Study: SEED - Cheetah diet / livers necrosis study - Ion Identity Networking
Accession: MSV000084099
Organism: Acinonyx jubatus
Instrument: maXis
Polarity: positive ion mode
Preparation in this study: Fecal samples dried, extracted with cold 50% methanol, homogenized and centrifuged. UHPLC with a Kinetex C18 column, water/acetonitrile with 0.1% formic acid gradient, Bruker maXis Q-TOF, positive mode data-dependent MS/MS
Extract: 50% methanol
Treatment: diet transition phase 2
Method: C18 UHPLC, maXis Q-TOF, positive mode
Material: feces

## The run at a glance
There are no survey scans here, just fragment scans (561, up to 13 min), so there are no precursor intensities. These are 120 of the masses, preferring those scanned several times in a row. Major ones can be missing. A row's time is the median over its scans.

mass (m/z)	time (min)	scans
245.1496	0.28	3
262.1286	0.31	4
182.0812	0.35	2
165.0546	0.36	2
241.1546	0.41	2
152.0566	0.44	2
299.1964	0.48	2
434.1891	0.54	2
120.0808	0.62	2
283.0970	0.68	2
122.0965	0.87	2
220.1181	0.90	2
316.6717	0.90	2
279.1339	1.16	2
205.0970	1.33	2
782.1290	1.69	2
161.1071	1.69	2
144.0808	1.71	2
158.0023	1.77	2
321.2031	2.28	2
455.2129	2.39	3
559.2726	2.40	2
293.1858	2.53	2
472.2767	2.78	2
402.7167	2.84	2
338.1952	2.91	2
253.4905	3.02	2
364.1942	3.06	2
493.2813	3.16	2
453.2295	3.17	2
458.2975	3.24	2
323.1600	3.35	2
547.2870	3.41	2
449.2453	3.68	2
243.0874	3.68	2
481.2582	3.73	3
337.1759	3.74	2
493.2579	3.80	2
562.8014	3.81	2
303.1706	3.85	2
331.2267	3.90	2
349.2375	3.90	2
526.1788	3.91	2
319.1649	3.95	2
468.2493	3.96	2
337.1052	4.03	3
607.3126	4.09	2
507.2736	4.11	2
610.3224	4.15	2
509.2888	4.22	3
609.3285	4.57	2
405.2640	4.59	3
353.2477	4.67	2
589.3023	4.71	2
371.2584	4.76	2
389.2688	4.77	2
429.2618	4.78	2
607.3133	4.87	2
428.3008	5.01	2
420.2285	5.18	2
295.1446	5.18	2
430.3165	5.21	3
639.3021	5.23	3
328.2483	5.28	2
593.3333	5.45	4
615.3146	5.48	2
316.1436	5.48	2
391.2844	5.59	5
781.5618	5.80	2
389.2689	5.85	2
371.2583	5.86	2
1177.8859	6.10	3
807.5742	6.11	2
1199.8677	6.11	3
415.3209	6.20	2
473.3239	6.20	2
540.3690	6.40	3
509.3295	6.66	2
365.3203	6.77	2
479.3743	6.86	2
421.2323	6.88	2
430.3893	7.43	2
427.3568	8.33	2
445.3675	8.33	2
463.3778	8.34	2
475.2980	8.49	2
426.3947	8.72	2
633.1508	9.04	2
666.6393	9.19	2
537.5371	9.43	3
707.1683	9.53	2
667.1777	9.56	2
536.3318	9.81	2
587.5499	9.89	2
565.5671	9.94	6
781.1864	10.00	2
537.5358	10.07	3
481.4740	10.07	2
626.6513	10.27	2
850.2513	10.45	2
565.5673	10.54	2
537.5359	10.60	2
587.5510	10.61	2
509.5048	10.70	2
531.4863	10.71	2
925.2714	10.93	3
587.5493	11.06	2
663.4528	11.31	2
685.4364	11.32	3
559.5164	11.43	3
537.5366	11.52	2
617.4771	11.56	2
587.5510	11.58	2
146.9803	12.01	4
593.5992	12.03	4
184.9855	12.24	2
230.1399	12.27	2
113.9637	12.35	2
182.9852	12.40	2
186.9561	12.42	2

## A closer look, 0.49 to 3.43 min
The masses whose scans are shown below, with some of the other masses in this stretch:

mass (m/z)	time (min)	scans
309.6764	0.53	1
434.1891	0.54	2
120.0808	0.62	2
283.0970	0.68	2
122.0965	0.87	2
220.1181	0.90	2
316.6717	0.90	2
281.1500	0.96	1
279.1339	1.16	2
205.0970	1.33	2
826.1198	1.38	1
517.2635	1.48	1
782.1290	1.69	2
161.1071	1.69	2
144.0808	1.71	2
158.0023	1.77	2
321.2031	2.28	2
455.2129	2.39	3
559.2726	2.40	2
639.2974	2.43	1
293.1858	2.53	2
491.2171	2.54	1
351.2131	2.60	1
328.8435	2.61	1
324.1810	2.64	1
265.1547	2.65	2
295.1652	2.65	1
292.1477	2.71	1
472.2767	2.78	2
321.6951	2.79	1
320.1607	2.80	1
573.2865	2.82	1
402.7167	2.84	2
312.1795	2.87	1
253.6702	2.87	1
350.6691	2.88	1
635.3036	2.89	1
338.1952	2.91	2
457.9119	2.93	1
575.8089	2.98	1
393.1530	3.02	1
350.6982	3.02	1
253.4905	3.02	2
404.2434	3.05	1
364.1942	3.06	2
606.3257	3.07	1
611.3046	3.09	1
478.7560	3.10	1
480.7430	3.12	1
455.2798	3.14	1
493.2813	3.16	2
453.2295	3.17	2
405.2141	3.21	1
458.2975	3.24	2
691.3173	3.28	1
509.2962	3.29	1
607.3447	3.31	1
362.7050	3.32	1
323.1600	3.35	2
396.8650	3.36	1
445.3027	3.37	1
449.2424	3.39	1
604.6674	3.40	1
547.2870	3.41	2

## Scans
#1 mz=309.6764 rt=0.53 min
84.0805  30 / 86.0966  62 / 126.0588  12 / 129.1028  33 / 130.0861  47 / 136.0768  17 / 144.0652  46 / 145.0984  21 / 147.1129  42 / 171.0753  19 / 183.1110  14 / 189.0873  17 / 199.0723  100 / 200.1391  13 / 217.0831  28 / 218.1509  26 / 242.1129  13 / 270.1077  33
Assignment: Small ions: 86.0966 C5H12N+, 84.0805 C5H10N+. No confident formula. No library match.

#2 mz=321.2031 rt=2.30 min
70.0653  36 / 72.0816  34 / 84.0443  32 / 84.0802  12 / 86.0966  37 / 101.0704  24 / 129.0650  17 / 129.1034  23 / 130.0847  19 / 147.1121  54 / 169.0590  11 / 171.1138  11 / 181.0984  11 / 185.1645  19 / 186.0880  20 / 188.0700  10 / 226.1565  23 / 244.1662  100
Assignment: Small ions: 86.0966 C5H12N+, 84.0443 C4H6NO+, 70.0653 C4H8N+. No confident formula. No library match.

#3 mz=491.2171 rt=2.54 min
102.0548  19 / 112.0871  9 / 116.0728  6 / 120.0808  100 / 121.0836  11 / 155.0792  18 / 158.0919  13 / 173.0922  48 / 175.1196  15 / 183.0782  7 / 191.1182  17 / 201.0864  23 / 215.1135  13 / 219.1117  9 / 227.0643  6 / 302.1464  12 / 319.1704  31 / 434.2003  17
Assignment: Best ion formula, uncertain: C20H35N4O8S+. The call may need more than this one scan.
Peak formulas, by exact mass:
  102.0548 C4H8NO2+
  112.0871 C5H10N3+
  120.0808 C8H10N+
  158.0919 C6H12N3O2+
  173.0922 C7H13N2O3+
  175.1196 C6H15N4O2+
  191.1182 C11H15N2O+
  201.0864 C8H13N2O4+
  215.1135 C8H15N4O3+
  227.0643 C13H11N2S+
  302.1464 C13H22N2O6+•
  319.1704 C17H25N3OS+•

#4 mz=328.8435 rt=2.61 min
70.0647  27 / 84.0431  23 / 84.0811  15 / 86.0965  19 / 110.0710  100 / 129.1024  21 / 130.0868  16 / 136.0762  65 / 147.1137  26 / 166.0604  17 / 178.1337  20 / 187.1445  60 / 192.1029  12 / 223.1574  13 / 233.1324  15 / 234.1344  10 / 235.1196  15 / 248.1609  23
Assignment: Small ions: 110.0710 C5H8N3+, 86.0965 C5H12N+, 84.0811 C5H10N+, 70.0647 C4H8N+. No confident formula. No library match.

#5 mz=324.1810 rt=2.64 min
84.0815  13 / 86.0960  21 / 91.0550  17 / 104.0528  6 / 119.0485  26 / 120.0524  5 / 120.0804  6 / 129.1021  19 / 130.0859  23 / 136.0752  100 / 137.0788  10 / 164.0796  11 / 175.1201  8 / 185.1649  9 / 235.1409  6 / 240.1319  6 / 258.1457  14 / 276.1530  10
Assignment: Candidate ion formulas, none certain: C17H26NO5+ 0.55. If C17H26NO5+: assigned product ions: 136.0752 C8H10NO+, 130.0859 C6H12NO2+, 120.0804 C8H10N+, 119.0485 C8H7O+, 91.0550 C7H7+, 86.0960 C5H12N+, 84.0815 C5H10N+. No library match.

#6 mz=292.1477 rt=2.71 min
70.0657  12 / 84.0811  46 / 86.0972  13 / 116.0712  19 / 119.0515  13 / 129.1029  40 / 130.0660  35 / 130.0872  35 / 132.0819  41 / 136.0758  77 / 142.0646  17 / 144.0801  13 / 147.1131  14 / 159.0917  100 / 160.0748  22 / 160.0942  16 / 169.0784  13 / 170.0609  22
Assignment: Small ions: 159.0917 C10H11N2+, 147.1131 C6H15N2O2+, 142.0646 C10H8N+, 136.0758 C8H10NO+, 84.0811 C5H10N+. No confident formula. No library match.

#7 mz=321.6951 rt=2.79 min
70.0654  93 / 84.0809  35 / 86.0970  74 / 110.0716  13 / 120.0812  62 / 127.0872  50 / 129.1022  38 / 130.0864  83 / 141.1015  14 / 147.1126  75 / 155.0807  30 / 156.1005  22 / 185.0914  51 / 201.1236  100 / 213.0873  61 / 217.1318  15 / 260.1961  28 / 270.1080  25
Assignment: Small ions: 120.0812 C8H10N+, 110.0716 C5H8N3+, 84.0809 C5H10N+, 70.0654 C4H8N+. No confident formula. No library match.

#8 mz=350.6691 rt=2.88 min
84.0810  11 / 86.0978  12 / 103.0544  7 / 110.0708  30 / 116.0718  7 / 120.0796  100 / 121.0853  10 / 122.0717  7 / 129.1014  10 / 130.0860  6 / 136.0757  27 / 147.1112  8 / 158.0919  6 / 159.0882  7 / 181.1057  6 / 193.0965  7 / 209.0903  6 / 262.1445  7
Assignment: Small ions: 136.0757 C8H10NO+, 130.0860 C6H12NO2+, 122.0717 C6H8N3+, 110.0708 C5H8N3+, 103.0544 C8H7+, 84.0810 C5H10N+. No confident formula. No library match.

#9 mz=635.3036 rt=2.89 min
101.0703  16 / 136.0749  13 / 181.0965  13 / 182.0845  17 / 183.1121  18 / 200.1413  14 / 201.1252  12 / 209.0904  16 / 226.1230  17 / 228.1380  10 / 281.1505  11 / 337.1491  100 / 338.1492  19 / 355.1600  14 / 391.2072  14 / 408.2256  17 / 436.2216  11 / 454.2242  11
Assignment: [M+H]+ of C29H42N6O10; a weak lead is CC(C)C(NC(=O)C(CCC(N)=O)NC(=O)C1CCCN1C(=O)C(N)CCC(=O)O)C(=O)NC(Cc1ccc(O)cc1)C(=O)O or something close to it.
Peak formulas, by exact mass:
  101.0703 C4H9N2O+
  136.0749 C8H10NO+
  181.0965 C9H13N2O2+
  182.0845 C12H10N2+•
  183.1121 C9H15N2O2+
  201.1252 C12H15N3+•
  209.0904 C8H11N5O2+•
  226.1230 C15H16NO+
  228.1380 C15H18NO+
  337.1491 C14H25O9+
  338.1492 C19H20N3O3+
  355.1600 C14H27O10+
  391.2072 C17H31N2O8+
  454.2242 C27H28N5O2+

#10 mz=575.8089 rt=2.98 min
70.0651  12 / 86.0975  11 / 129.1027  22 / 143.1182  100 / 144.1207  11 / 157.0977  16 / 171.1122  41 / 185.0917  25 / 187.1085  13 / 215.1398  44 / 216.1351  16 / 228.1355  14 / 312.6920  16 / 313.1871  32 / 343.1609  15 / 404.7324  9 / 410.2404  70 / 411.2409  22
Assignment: Small ions: 157.0977 C7H13N2O2+, 143.1182 C7H15N2O+, 129.1027 C6H13N2O+, 70.0651 C4H8N+. No confident formula. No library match.

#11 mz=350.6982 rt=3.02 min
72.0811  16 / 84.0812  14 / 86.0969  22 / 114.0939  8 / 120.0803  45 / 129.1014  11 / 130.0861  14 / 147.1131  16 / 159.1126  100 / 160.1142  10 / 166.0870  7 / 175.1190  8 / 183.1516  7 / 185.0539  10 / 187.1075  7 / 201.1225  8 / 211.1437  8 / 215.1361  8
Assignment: Small ions: 147.1131 C6H15N2O2+, 130.0861 C6H12NO2+, 120.0803 C8H10N+, 86.0969 C5H12N+, 84.0812 C5H10N+, 72.0811 C4H10N+. No confident formula. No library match.

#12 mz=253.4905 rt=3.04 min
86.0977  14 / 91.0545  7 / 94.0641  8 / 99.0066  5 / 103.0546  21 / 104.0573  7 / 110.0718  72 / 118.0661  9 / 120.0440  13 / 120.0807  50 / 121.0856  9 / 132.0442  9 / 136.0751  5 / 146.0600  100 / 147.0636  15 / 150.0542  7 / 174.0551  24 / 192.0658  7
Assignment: No confident formula. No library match.

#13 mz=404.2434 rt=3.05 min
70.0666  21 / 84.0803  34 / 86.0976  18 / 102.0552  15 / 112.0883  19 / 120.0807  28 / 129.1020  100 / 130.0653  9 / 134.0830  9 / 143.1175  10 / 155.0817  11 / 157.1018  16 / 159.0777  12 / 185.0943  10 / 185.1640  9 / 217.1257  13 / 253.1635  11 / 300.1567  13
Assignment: Small ions: 155.0817 C7H11N2O2+, 143.1175 C7H15N2O+, 130.0653 C9H8N+, 129.1020 C6H13N2O+, 120.0807 C8H10N+, 102.0552 C4H8NO2+, 84.0803 C5H10N+. No confident formula. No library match.

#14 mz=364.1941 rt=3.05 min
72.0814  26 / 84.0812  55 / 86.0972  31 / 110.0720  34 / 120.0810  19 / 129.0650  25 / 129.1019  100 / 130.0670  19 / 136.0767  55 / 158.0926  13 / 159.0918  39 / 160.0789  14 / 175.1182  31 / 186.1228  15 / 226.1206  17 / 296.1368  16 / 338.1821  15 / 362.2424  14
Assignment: Small ions: 159.0918 C10H11N2+, 158.0926 C6H12N3O2+, 129.1019 C6H13N2O+, 120.0810 C8H10N+, 84.0812 C5H10N+. No confident formula. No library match.

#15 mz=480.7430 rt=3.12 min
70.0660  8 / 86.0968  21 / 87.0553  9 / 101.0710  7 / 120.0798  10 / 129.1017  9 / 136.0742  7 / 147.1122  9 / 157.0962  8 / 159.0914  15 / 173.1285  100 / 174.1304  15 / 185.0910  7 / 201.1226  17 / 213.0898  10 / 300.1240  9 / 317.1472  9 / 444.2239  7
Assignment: Small ions: 173.1285 C8H17N2O2+, 159.0914 C10H11N2+, 129.1017 C6H13N2O+, 101.0710 C4H9N2O+, 87.0553 C3H7N2O+, 86.0968 C5H12N+. No confident formula. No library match.

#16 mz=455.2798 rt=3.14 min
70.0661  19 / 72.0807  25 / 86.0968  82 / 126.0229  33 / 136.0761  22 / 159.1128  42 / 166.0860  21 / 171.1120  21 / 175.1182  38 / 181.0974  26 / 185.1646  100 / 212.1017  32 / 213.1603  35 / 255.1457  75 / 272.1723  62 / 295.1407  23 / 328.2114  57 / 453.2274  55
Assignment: Small ions: 159.1128 C7H15N2O2+, 136.0761 C8H10NO+, 86.0968 C5H12N+, 72.0807 C4H10N+. No confident formula. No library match.

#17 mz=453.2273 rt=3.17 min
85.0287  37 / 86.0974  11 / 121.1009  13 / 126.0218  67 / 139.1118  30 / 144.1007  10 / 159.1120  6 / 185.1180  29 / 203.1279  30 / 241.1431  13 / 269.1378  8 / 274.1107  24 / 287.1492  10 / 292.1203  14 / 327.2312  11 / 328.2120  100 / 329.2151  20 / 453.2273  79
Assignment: C19H37N2O8S+; most likely C19H36N2O8S as [M+H]+. No structure assigned.
Peak formulas, by exact mass:
  85.0287 C4H5O2+
  86.0974 C5H12N+
  121.1009 C9H13+
  126.0218 C2H8NO3S+
  139.1118 C9H15O+
  159.1120 C7H15N2O2+
  185.1180 C10H17O3+
  203.1279 C10H19O4+
  241.1431 C13H21O4+
  269.1378 C14H21O5+
  274.1107 C12H20NO4S+
  287.1492 C14H23O6+
  292.1203 C12H22NO5S+
  328.2120 C17H30NO5+
  453.2273 precursor
Possible structures for C19H36N2O8S [M+H]+ (probability):
  C[N+](C)(C)CC(CC(=O)[O-])OC(=O)CCCCCCCCC(=O)NCCS(=O)(=O)O (in silico) 21%
  something else 79%

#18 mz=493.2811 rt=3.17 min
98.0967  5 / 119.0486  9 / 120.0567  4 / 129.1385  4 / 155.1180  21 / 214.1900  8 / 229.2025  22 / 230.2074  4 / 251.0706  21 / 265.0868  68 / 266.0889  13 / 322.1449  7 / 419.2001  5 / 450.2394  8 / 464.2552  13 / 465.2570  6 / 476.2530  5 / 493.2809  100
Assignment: [M+H]+ of C28H36N4O4; a weak lead is O=C1C2c3cc(ccc3OC2c2ccc(O)cc2)C2CC(O)=NCCCN1CCCCNCCCN2 or something close to it.
Peak formulas, by exact mass:
  98.0967 C6H12N+
  119.0486 C8H7O+
  129.1385 C7H17N2+
  155.1180 C8H15N2O+
  229.2025 C11H25N4O+
  251.0706 C16H11O3+
  265.0868 C17H13O3+
  450.2394 C26H32N3O4+ (C2H5N lost)
  464.2552 C27H34N3O4+ (CH3N lost)
  476.2530 C28H34N3O4+ (NH3 lost)
  493.2809 precursor
Possible structures for C28H36N4O4 [M+H]+ (probability):
  O=C1C2c3cc(ccc3OC2c2ccc(O)cc2)C2CC(O)=NCCCN1CCCCNCCCN2 35%
  O=C1CC2NCCCNCCCCN(CCCN1)C(=O)C=Cc1ccc(O)c(c1)Oc1ccc2cc1 12%
  O=C1CC2NCCCNCCCCN(CCCN1)C(=O)C1c3c(cccc32)OC1c1ccc(O)cc1 11%
  O=C1CC2NCCCCNCCCN(CCCN1)C(=O)C1c3cc2ccc3OC1c1ccc(O)cc1 6%
  something else 36%

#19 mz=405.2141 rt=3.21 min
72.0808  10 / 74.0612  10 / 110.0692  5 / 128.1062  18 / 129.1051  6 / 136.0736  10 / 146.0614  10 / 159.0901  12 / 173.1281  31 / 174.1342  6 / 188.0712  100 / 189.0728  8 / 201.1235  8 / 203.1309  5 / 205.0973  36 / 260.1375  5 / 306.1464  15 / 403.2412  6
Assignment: Likely CC(C)C(N)C(=O)NC(C(=O)NC(Cc1c[nH]c2ccccc12)C(=O)O)C(C)O or a close isomer (C20H28N4O5, [M+H]+). Likely class: Polypeptides.
Peak formulas, by exact mass:
  72.0808 C4H10N+
  128.1062 C7H14NO+
  173.1281 C8H17N2O2+
  188.0712 C11H10NO2+
  201.1235 C9H17N2O3+
  205.0973 C11H13N2O2+
  306.1464 C17H22O5+•

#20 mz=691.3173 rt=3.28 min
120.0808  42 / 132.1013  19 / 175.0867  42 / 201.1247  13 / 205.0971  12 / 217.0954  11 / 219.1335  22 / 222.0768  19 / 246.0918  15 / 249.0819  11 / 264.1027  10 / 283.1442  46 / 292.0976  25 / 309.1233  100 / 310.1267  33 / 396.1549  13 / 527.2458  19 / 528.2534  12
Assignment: Best ion formula, uncertain: C33H47N4O12+.
Peak formulas, by exact mass:
  120.0808 C8H10N+
  132.1013 C6H14NO2+
  175.0867 C10H11N2O+
  205.0971 C11H13N2O2+
  219.1335 C9H19N2O4+
  222.0768 C11H12NO4+
  246.0918 C17H12NO+
  264.1027 C17H14NO2+
  283.1442 C17H19N2O2+
  292.0976 C18H14NO3+
  309.1233 C18H17N2O3+
  396.1549 C21H22N3O5+
  527.2458 C24H37N3O10+•
  528.2534 C24H38N3O10+

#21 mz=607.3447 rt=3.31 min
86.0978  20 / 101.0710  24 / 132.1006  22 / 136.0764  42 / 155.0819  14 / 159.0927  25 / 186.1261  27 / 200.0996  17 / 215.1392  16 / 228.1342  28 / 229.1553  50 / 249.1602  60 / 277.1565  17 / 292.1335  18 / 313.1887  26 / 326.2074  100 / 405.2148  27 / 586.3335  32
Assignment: Small ions: 155.0819 C7H11N2O2+, 101.0710 C4H9N2O+. No confident formula. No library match.

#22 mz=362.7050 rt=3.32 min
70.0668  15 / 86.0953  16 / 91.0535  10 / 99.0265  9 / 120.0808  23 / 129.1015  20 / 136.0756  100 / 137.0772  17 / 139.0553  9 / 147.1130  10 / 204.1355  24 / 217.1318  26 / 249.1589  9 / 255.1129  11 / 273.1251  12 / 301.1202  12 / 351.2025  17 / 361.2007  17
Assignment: Small ions: 147.1130 C6H15N2O2+, 136.0756 C8H10NO+, 120.0808 C8H10N+. No confident formula. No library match.

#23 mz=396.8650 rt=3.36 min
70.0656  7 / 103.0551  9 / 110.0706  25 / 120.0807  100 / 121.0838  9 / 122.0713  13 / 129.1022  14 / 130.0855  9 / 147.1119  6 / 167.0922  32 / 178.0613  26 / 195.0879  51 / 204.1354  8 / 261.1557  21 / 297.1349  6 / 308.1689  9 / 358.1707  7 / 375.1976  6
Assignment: Small ions: 129.1022 C6H13N2O+, 122.0713 C6H8N3+, 120.0807 C8H10N+, 70.0656 C4H8N+. No confident formula. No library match.

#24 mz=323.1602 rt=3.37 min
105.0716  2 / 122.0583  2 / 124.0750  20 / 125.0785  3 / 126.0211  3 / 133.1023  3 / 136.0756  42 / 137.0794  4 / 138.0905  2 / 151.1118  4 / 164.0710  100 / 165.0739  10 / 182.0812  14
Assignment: Best ion formula, uncertain: C16H23N2O5+.
Peak formulas, by exact mass:
  124.0750 C7H10NO+
  136.0756 C8H10NO+
  164.0710 C9H10NO2+
  182.0812 C9H12NO3+

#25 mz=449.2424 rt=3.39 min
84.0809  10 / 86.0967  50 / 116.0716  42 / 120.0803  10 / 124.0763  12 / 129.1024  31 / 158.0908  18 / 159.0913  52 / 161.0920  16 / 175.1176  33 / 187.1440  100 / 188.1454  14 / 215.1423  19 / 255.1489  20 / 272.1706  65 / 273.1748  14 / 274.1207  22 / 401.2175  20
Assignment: Small ions: 161.0920 C6H13N2O3+, 159.0913 C10H11N2+, 129.1024 C6H13N2O+, 120.0803 C8H10N+, 86.0967 C5H12N+, 84.0809 C5H10N+. No confident formula. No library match.

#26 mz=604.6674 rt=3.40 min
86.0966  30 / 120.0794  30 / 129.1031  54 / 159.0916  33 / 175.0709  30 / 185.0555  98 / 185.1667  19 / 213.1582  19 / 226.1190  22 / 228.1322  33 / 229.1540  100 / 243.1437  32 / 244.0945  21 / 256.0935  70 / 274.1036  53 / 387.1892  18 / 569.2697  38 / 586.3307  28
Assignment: Small ions: 159.0916 C10H11N2+, 86.0966 C5H12N+. No confident formula. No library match.

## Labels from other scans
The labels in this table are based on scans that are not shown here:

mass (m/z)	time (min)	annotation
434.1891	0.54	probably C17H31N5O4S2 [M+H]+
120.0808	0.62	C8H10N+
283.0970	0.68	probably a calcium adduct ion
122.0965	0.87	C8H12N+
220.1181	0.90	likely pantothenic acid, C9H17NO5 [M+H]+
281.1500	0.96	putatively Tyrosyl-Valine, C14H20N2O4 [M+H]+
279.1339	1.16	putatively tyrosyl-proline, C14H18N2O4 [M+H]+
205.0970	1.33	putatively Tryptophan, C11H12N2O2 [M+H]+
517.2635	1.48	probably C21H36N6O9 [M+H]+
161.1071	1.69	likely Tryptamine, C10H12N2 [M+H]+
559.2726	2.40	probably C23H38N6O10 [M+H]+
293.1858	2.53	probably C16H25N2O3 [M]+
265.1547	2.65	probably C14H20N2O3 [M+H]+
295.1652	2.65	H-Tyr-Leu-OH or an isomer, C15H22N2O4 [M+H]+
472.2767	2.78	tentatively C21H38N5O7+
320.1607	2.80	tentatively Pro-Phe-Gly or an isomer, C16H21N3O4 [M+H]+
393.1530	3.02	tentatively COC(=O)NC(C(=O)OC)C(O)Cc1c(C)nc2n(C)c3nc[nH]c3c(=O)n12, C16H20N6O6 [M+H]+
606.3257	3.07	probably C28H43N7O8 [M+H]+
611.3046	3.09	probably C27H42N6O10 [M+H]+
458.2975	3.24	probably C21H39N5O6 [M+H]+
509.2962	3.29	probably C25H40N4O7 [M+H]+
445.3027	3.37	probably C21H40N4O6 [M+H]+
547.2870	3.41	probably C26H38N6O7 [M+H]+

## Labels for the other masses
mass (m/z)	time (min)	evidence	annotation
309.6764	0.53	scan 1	unknown
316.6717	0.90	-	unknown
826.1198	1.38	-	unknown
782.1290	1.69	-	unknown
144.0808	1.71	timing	probably [M+H-NH3]+ of the molecule that gives 161.1071 (likely Tryptamine)
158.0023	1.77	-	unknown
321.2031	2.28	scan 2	unknown
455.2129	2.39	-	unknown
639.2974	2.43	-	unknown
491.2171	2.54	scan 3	tentatively C20H35N4O8S+
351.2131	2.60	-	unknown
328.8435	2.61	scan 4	unknown
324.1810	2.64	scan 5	unknown
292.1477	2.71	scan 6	unknown
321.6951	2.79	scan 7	unknown
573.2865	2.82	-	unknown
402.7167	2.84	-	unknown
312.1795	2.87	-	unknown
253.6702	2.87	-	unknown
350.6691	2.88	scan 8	unknown
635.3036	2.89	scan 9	tentatively CC(C)C(NC(=O)C(CCC(N)=O)NC(=O)C1CCCN1C(=O)C(N)CCC(=O)O)C(=O)NC(Cc1ccc(O)cc1)C(=O)O or an isomer, C29H42N6O10 [M+H]+
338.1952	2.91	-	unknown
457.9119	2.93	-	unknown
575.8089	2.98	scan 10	unknown
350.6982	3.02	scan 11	unknown
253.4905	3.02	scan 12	unknown
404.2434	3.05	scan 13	unknown
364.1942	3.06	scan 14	unknown
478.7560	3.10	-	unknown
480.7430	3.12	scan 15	unknown
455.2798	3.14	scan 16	unknown
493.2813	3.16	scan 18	tentatively O=C1C2c3cc(ccc3OC2c2ccc(O)cc2)C2CC(O)=NCCCN1CCCCNCCCN2 or an isomer, C28H36N4O4 [M+H]+
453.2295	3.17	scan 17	probably C19H36N2O8S [M+H]+
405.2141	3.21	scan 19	likely CC(C)C(N)C(=O)NC(C(=O)NC(Cc1c[nH]c2ccccc12)C(=O)O)C(C)O or an isomer, C20H28N4O5 [M+H]+
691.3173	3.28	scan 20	tentatively C33H47N4O12+
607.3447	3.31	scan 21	unknown
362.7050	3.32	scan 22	unknown
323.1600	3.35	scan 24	tentatively C16H23N2O5+
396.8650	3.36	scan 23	unknown
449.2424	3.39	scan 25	unknown
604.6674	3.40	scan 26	unknown

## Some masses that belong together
- At 1.69 min, 2 masses probably come from one molecule, likely Tryptamine (C10H12N2): 161.1071 [M+H]+ and 144.0808 [M+H-NH3]+.